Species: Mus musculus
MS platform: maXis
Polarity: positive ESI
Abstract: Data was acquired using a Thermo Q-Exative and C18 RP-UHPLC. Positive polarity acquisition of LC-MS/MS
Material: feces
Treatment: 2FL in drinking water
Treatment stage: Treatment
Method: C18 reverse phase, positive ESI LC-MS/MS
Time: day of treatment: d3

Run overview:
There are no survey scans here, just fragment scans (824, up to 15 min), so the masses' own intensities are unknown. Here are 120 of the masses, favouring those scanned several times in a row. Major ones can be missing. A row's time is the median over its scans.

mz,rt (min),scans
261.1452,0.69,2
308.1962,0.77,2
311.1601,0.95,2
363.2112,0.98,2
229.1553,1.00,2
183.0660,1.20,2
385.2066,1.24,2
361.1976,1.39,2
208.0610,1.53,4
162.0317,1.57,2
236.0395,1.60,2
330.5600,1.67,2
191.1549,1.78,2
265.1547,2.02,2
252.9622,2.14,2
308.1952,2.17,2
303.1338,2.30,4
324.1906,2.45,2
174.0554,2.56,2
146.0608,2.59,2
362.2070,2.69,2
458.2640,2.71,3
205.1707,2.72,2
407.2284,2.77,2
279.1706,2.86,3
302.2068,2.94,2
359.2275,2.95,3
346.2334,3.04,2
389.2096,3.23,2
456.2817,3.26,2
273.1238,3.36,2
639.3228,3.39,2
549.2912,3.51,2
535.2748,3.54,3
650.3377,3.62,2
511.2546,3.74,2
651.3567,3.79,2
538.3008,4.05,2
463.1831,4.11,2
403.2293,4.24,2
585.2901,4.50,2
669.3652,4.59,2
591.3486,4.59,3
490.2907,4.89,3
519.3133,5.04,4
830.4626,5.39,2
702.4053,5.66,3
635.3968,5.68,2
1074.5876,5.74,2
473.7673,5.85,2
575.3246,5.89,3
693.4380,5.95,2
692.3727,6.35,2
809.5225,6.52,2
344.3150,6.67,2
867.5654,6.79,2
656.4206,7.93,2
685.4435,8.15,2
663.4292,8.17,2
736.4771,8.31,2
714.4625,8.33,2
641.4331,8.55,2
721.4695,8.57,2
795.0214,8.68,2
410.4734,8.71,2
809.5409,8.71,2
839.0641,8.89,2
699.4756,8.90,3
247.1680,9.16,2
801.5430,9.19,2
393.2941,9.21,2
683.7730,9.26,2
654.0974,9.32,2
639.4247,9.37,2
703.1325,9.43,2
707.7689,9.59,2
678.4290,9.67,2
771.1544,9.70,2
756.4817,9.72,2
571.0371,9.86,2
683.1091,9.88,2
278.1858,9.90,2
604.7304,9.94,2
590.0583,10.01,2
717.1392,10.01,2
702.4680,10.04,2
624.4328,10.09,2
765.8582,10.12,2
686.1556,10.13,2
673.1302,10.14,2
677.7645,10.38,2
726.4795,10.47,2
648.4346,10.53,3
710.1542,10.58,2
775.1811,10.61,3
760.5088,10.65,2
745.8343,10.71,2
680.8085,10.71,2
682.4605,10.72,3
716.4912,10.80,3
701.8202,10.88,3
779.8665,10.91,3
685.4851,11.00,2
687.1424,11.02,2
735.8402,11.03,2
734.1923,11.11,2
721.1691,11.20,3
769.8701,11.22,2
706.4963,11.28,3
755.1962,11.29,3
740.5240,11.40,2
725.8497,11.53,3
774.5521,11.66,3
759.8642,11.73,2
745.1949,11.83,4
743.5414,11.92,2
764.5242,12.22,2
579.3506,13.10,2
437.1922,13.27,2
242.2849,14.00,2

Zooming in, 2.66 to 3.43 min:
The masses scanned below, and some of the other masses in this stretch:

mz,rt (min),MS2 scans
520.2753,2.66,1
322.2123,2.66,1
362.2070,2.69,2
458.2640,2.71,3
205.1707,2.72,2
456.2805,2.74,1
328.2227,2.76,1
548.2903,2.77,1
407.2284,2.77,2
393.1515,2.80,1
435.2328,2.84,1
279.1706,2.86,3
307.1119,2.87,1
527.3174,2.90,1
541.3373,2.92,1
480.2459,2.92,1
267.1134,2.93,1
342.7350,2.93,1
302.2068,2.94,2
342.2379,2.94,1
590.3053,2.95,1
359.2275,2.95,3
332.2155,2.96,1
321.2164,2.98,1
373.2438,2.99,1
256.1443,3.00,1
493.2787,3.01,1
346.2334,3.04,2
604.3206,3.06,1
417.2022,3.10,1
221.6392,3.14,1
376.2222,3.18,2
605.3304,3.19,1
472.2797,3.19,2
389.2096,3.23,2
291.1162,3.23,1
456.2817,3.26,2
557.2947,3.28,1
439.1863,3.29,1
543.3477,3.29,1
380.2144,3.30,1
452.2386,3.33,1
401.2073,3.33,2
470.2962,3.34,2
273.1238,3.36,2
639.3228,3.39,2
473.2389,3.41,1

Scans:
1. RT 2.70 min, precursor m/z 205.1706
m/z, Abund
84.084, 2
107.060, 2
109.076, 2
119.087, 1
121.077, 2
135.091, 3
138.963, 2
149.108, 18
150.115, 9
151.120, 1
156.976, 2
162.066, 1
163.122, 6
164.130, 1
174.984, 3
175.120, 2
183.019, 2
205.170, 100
Ion C13H21N2+, likely [M+H]+ of C13H20N2; structure open. A better scan would help confirm this.
Annotated peaks:
m/z 205.170 precursor
m/z 150.115 C9H14N2+•
m/z 149.108 C9H13N2+ (loss of C4H8)
m/z 121.077 C7H9N2+ (loss of C6H12)
m/z 109.076 C6H9N2+ (loss of C7H12)
m/z 107.060 C6H7N2+ (loss of C7H14)

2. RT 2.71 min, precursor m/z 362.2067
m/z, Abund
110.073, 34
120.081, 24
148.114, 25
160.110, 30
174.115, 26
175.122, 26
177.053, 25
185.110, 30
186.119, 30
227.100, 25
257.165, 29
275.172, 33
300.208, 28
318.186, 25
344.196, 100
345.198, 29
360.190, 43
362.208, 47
Ion formula probably C19H28N3O4+. A better scan would help confirm this.

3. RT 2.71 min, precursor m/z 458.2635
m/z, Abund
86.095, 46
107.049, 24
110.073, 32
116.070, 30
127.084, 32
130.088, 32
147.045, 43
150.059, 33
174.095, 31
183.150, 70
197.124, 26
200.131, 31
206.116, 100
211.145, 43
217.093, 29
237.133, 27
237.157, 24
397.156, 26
Fragments with one fitting formula: 107.049 C7H7O+.

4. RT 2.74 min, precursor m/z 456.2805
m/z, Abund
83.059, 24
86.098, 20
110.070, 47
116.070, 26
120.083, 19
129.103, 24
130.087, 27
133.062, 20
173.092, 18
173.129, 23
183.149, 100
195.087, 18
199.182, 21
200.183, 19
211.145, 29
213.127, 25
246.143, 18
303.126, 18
Fragments with one fitting formula: 173.092 C7H13N2O3+, 130.087 C6H12NO2+, 129.103 C6H13N2O+.

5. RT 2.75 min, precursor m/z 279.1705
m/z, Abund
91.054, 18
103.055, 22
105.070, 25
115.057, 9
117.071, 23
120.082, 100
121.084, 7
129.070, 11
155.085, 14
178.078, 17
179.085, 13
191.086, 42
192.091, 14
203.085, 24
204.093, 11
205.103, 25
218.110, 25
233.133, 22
[M+H]+ of C15H22N2O3; a weak lead is Phenylalanylisoleucine, CCC(C)C(NC(=O)C(N)Cc1ccccc1)C(=O)O or something close to it. Class: Carboxylic acids and derivatives.
Annotated peaks:
m/z 179.085 C14H11+
m/z 178.078 C14H10+•
m/z 155.085 C12H11+
m/z 129.070 C10H9+
m/z 120.082 C8H10N+
m/z 117.071 C9H9+
m/z 105.070 C8H9+
m/z 103.055 C8H7+
m/z 91.054 C7H7+

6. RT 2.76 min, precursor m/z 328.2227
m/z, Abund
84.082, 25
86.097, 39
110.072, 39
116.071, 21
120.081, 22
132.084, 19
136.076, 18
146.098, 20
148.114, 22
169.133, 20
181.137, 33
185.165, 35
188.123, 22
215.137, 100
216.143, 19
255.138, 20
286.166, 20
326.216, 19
The ion is C16H30N3O4+. A better scan would help confirm this.

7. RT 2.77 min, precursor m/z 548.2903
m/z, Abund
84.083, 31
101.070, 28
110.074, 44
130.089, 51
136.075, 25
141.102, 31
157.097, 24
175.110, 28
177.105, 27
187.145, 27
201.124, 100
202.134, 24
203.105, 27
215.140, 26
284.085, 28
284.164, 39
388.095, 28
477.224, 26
Ion formula probably C23H42N5O10+. A better scan would help confirm this.
Annotated peaks:
m/z 284.164 C18H22NO2+
m/z 284.085 C6H14N5O8+
m/z 215.140 C10H19N2O3+
m/z 203.105 C11H13N3O+•
m/z 202.134 C12H16N3+
m/z 201.124 C9H17N2O3+
m/z 187.145 C9H19N2O2+
m/z 175.110 C10H13N3+•
m/z 157.097 C7H13N2O2+
m/z 141.102 C7H13N2O+
m/z 136.075 C6H8N4+•

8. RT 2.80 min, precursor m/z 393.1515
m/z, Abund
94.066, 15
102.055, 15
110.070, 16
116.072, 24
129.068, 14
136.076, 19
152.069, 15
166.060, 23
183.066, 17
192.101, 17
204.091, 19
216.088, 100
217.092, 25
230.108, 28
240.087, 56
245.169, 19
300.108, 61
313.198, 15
[M+H]+ of C16H20N6O6; best candidate, uncertain: COC(=O)NC(C(=O)OC)C(O)Cc1c(C)nc2n(C)c3nc[nH]c3c(=O)n12. A better scan would help confirm this.
Possible structures for C16H20N6O6 [M+H]+ (probability):
COC(=O)NC(C(=O)OC)C(O)Cc1c(C)nc2n(C)c3nc[nH]c3c(=O)n12 (0.60)
something else (0.40)
Annotated peaks:
m/z 300.108 C14H14N5O3+ (loss of C2H7NO3)
m/z 216.088 C10H10N5O+
m/z 204.091 C11H12N2O2+•
m/z 192.101 C9H12N4O+•
m/z 136.076 C8H10NO+
m/z 116.072 C5H10NO2+
m/z 102.055 C4H8NO2+
m/z 94.066 C6H8N+

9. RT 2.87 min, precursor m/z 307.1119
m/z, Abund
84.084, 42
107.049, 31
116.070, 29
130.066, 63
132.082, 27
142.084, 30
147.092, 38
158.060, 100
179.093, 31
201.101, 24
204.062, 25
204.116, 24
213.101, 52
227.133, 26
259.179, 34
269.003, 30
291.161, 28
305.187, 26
Fragments with one fitting formula: 147.092 C9H11N2+, 132.082 C9H10N+, 116.070 C5H10NO2+, 107.049 C7H7O+.

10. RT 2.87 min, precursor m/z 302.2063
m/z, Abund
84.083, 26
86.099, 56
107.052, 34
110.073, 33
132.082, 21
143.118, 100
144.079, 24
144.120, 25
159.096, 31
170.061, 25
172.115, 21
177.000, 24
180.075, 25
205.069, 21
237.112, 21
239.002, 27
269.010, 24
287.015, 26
Ion formula probably C14H28N3O4+. A better scan would help confirm this. Much of the strong signal is not assigned to this ion.

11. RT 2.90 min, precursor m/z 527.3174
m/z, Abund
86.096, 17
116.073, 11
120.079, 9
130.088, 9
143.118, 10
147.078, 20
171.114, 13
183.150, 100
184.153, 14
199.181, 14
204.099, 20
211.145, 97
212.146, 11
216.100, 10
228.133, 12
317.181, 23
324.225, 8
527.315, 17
[M+H]+ of C24H42N6O7; a weak lead is CC(C)CC(NC(=O)CNC(=O)C(CC(C)C)NC(=O)C1CCCN1)C(=O)NCC(=O)NC(C)C(=O)O or something close to it. Class: Polypeptides.
Annotated peaks:
m/z 527.315 precursor
m/z 324.225 C12H30N5O5+
m/z 317.181 C13H25N4O5+
m/z 228.133 C8H16N6O2+•
m/z 211.145 C11H19N2O2+
m/z 204.099 C7H14N3O4+
m/z 199.181 C11H23N2O+
m/z 183.150 C10H19N2O+
m/z 171.114 C8H15N2O2+
m/z 147.078 C8H9N3+•
m/z 143.118 C7H15N2O+
m/z 86.096 C5H12N+

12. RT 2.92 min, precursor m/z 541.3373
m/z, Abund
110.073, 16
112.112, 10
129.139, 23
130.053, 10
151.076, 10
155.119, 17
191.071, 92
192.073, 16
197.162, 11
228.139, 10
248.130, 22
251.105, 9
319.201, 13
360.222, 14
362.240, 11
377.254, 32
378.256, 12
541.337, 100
Ion formula probably C30H45N4O5+. A better scan would help confirm this.
Annotated peaks:
m/z 541.337 precursor
m/z 319.201 C18H27N2O3+
m/z 251.105 C15H13N3O+•
m/z 248.130 C17H16N2+•
m/z 228.139 C15H18NO+
m/z 191.071 C11H11O3+
m/z 155.119 C8H15N2O+
m/z 151.076 C9H11O2+
m/z 130.053 C8H6N2+•
m/z 129.139 C7H17N2+
m/z 112.112 C7H14N+

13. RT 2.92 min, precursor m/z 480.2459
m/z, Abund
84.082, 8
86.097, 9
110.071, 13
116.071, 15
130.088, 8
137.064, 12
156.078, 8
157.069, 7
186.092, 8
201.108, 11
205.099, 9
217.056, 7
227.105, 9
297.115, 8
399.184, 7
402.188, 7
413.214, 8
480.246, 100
Ion C25H35N3NaO5+, likely [M+Na]+ of C25H35N3O5; structure open. Class: Phenols. Another ion of the same compound would help confirm this.
Annotated peaks:
m/z 480.246 precursor
m/z 227.105 C13H16NaO2+
m/z 186.092 C12H12NO+
m/z 116.071 C5H10NO2+
m/z 110.071 C5H8N3+
m/z 86.097 C5H12N+
m/z 84.082 C5H10N+

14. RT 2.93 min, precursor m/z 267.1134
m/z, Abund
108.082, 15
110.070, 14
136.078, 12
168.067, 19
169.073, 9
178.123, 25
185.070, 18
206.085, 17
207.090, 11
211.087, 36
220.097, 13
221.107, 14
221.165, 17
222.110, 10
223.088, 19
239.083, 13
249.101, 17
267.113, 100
Ion C16H15N2O2+, likely [M+H]+ of C16H14N2O2; structure open.

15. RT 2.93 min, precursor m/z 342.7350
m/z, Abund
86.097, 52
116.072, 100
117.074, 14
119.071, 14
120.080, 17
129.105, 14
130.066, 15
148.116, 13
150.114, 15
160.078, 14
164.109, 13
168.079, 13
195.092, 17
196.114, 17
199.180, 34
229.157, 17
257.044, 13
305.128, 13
Fragments with one fitting formula: 130.066 C9H8N+, 120.080 C8H10N+, 119.071 C5H11O3+, 86.097 C5H12N+.

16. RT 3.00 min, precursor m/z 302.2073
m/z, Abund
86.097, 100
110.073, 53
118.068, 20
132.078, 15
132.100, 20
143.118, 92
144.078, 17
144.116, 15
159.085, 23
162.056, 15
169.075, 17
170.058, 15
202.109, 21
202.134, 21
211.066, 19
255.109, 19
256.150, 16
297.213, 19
Ion formula probably C14H28N3O4+. A better scan would help confirm this.

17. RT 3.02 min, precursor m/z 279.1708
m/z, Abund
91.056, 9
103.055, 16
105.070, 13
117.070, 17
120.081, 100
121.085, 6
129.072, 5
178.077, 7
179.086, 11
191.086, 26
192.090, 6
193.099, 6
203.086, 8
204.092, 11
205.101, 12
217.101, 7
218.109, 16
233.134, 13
[M+H]+ of C15H22N2O3; a weak lead is Phenylalanylisoleucine, CCC(C)C(NC(=O)C(N)Cc1ccccc1)C(=O)O or something close to it. Class: Carboxylic acids and derivatives.
Annotated peaks:
m/z 179.086 C14H11+
m/z 120.081 C8H10N+
m/z 117.070 C9H9+
m/z 105.070 C8H9+
m/z 103.055 C8H7+

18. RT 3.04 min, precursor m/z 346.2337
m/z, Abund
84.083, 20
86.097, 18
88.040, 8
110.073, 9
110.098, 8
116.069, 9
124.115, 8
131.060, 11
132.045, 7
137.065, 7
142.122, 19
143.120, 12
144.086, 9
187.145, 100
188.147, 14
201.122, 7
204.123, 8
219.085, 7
Ion formula probably C16H32N3O5+.
Possible structures for C16H31N3O5 [M+H]+ (probability):
Thr-Leu-Ile, CCC(C)C(NC(=O)C(CC(C)C)NC(=O)C(N)C(C)O)C(=O)O (0.14)
Thr-Ile-Ile, CCC(C)C(NC(=O)C(NC(=O)C(N)C(C)O)C(C)CC)C(=O)O (0.08)
Thr-Leu-Leu, CC(C)CC(NC(=O)C(CC(C)C)NC(=O)C(N)C(C)O)C(=O)O (0.07)
Thr-Ile-Leu, CCC(C)C(NC(=O)C(N)C(C)O)C(=O)NC(CC(C)C)C(=O)O (0.07)
something else (0.64)
Annotated peaks:
m/z 204.123 C9H18NO4+
m/z 187.145 C9H19N2O2+
m/z 132.045 C8H6NO+
m/z 131.060 C8H7N2+
m/z 88.040 C3H6NO2+
m/z 86.097 C5H12N+

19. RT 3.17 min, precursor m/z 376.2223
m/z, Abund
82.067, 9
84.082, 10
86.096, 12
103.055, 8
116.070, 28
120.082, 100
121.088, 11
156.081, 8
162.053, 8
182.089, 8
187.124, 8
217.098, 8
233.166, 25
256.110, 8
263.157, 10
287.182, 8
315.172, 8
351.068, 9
Ion C20H30N3O4+, likely [M+H]+ of C20H29N3O4; structure open. A better scan would help confirm this.
Possible structures for C20H29N3O4 [M+H]+ (probability):
Leu-Phe-Pro, CC(C)CC(N)C(=O)NC(Cc1ccccc1)C(=O)N1CCCC1C(=O)O (0.11)
Ile-Phe-Pro, CCC(C)C(N)C(=O)NC(Cc1ccccc1)C(=O)N1CCCC1C(=O)O (0.06)
Phe-Leu-Pro, CC(C)CC(NC(=O)C(N)Cc1ccccc1)C(=O)N1CCCC1C(=O)O (0.04)
Phe-Ile-Pro, CCC(C)C(NC(=O)C(N)Cc1ccccc1)C(=O)N1CCCC1C(=O)O (0.03)
something else (0.76)
Annotated peaks:
m/z 315.172 C18H23N2O3+ (loss of C2H7NO)
m/z 233.166 C14H21N2O+
m/z 217.098 C12H13N2O2+
m/z 187.124 C12H15N2+
m/z 156.081 C11H10N+
m/z 121.088 C8H11N+•
m/z 120.082 C8H10N+
m/z 116.070 C5H10NO2+
m/z 103.055 C8H7+
m/z 86.096 C5H12N+
m/z 84.082 C5H10N+

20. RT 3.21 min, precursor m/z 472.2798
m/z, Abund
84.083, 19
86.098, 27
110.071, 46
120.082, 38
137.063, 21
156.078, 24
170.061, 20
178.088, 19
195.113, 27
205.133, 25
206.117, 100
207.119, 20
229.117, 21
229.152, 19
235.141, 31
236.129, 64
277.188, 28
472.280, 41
Ion C26H38N3O5+, likely [M+H]+ of C26H37N3O5; structure open. Class: Phenols. A better scan would help confirm this.
Possible structures for C26H37N3O5 [M+H]+ (probability):
COc1cc(CCC(=O)NCCCCNCCCNC(=O)CCc2ccc(O)cc2)ccc1O (in silico) (0.14)
something else (0.86)
Annotated peaks:
m/z 472.280 precursor
m/z 236.129 C13H18NO3+
m/z 206.117 C12H16NO2+
m/z 205.133 C12H17N2O+
m/z 195.113 C10H15N2O2+
m/z 110.071 C5H8N3+

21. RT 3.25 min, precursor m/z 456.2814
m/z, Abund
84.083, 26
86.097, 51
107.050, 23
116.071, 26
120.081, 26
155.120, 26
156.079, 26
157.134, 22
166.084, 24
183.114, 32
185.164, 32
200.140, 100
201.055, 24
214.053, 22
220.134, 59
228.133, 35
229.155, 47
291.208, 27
Fragments with one fitting formula: 157.134 C8H17N2O+, 120.081 C8H10N+, 116.071 C5H10NO2+, 107.050 C7H7O+, 86.097 C5H12N+.

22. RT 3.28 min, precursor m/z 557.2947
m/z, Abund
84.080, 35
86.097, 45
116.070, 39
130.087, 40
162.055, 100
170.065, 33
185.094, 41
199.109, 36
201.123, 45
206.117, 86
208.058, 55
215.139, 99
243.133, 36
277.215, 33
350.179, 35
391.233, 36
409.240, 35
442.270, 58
Fragments with one fitting formula: 130.087 C6H12NO2+, 84.080 C5H10N+.

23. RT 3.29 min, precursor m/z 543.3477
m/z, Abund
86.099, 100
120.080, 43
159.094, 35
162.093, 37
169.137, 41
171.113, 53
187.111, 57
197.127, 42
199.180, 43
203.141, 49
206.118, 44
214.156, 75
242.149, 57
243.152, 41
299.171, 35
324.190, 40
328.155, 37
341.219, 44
Ion C25H47N6O7+, likely [M+H]+ of C25H46N6O7; structure open. A better scan would help confirm this.
Annotated peaks:
m/z 341.219 C16H29N4O4+
m/z 299.171 C13H23N4O4+
m/z 242.149 C9H18N6O2+•
m/z 214.156 C10H20N3O2+
m/z 206.118 C12H16NO2+
m/z 203.141 C12H17N3+•
m/z 199.180 C11H23N2O+
m/z 197.127 C8H15N5O+•
m/z 187.111 C11H13N3+•
m/z 171.113 C8H15N2O2+

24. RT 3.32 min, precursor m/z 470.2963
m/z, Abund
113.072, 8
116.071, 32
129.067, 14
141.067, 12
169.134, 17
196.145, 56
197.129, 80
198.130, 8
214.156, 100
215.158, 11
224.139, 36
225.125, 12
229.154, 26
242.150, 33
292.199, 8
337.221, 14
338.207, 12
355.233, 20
Ion formula probably C22H40N5O6+.
Possible structures for C22H39N5O6 [M+H]+ (probability):
Gln-Leu-Leu-Pro, CC(C)CC(NC(=O)C(N)CCC(N)=O)C(=O)NC(CC(C)C)C(=O)N1CCCC1C(=O)O (0.17)
something else (0.83)
Annotated peaks:
m/z 355.233 C17H31N4O4+
m/z 338.207 C17H28N3O4+
m/z 292.199 C11H26N5O4+
m/z 242.150 C11H20N3O3+
m/z 225.125 C11H17N2O3+
m/z 214.156 C10H20N3O2+
m/z 197.129 C10H17N2O2+
m/z 196.145 C10H18N3O+
m/z 169.134 C9H17N2O+
m/z 129.067 C5H9N2O2+
m/z 116.071 C5H10NO2+
m/z 113.072 C5H9N2O+

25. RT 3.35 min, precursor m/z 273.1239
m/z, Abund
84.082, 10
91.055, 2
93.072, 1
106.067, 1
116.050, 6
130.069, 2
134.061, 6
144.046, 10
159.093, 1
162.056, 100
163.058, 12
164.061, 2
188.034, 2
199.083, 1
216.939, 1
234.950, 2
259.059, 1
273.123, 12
Ion C15H17N2O3+, likely [M+H]+ of C15H16N2O3; structure open. A better scan would help confirm this.
Annotated peaks:
m/z 273.123 precursor
m/z 162.056 C9H8NO2+
m/z 134.061 C8H8NO+
m/z 116.050 C8H6N+

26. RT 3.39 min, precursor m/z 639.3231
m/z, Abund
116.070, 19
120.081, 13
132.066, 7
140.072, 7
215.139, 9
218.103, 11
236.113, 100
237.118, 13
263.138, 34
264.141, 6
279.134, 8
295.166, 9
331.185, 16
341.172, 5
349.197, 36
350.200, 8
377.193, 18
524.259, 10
Ion C30H47N4O11+, likely [M+H]+ of C30H46N4O11; structure open. Class: Carboxylic acids and derivatives.
Possible structures for C30H46N4O11 [M+H]+ (probability):
CC(C)CC(NC(=O)C(NCC(=O)C(O)C(O)C(O)CO)C(C)O)C(=O)NC(Cc1ccccc1)C(=O)N1CCCC1C(=O)O (in silico) (0.09)
CCC(C)C(NC(=O)C(NCC(=O)C(O)C(O)C(O)CO)C(C)O)C(=O)NC(Cc1ccccc1)C(=O)N1CCCC1C(=O)O (in silico) (0.09)
something else (0.82)
Annotated peaks:
m/z 377.193 C16H29N2O8+
m/z 341.172 C16H25N2O6+
m/z 295.166 C15H23N2O4+
m/z 279.134 C14H19N2O4+
m/z 263.138 C14H19N2O3+
m/z 236.113 C9H18NO6+
m/z 218.103 C9H16NO5+
m/z 215.139 C10H19N2O3+
m/z 132.066 C5H10NO3+
m/z 120.081 C8H10N+
m/z 116.070 C5H10NO2+

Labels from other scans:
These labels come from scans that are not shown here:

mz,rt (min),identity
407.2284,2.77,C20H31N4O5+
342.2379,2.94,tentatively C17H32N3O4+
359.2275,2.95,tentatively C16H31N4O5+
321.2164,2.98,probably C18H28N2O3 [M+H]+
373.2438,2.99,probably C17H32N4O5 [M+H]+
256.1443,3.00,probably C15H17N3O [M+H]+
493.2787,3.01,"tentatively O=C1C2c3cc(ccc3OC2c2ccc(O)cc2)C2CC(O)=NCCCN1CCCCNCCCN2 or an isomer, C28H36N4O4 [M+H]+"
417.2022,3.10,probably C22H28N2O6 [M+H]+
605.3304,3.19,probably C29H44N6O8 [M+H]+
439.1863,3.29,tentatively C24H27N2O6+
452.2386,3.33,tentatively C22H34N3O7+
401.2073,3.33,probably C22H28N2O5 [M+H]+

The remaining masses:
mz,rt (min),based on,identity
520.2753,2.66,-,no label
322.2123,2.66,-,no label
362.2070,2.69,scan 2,tentatively C19H28N3O4+
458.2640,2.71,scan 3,no label
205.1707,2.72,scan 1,probably C13H20N2 [M+H]+
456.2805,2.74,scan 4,no label
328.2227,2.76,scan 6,probably C16H30N3O4+
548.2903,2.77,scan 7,tentatively C23H42N5O10+
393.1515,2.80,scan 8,"tentatively COC(=O)NC(C(=O)OC)C(O)Cc1c(C)nc2n(C)c3nc[nH]c3c(=O)n12, C16H20N6O6 [M+H]+"
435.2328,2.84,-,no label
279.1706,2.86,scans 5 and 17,"tentatively Phenylalanylisoleucine or an isomer, C15H22N2O3 [M+H]+"
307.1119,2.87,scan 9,no label
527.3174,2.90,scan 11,"tentatively CC(C)CC(NC(=O)CNC(=O)C(CC(C)C)NC(=O)C1CCCN1)C(=O)NCC(=O)NC(C)C(=O)O or an isomer, C24H42N6O7 [M+H]+"
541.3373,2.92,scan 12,tentatively C30H45N4O5+
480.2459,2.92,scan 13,probably C25H35N3O5 [M+Na]+
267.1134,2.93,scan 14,probably C16H14N2O2 [M+H]+
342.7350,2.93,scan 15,no label
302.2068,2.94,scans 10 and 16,tentatively C14H28N3O4+ (the spectrum may be mixed)
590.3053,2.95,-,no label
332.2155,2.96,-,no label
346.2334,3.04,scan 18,tentatively C16H32N3O5+
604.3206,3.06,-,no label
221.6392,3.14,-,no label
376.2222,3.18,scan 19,probably C20H29N3O4 [M+H]+
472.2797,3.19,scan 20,probably C26H37N3O5 [M+H]+
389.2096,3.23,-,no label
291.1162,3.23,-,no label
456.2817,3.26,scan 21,no label
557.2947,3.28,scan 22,no label
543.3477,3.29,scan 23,probably C25H46N6O7 [M+H]+
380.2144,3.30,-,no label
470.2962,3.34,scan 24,tentatively C22H40N5O6+
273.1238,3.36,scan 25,probably C15H16N2O3 [M+H]+
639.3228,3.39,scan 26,probably C30H46N4O11 [M+H]+
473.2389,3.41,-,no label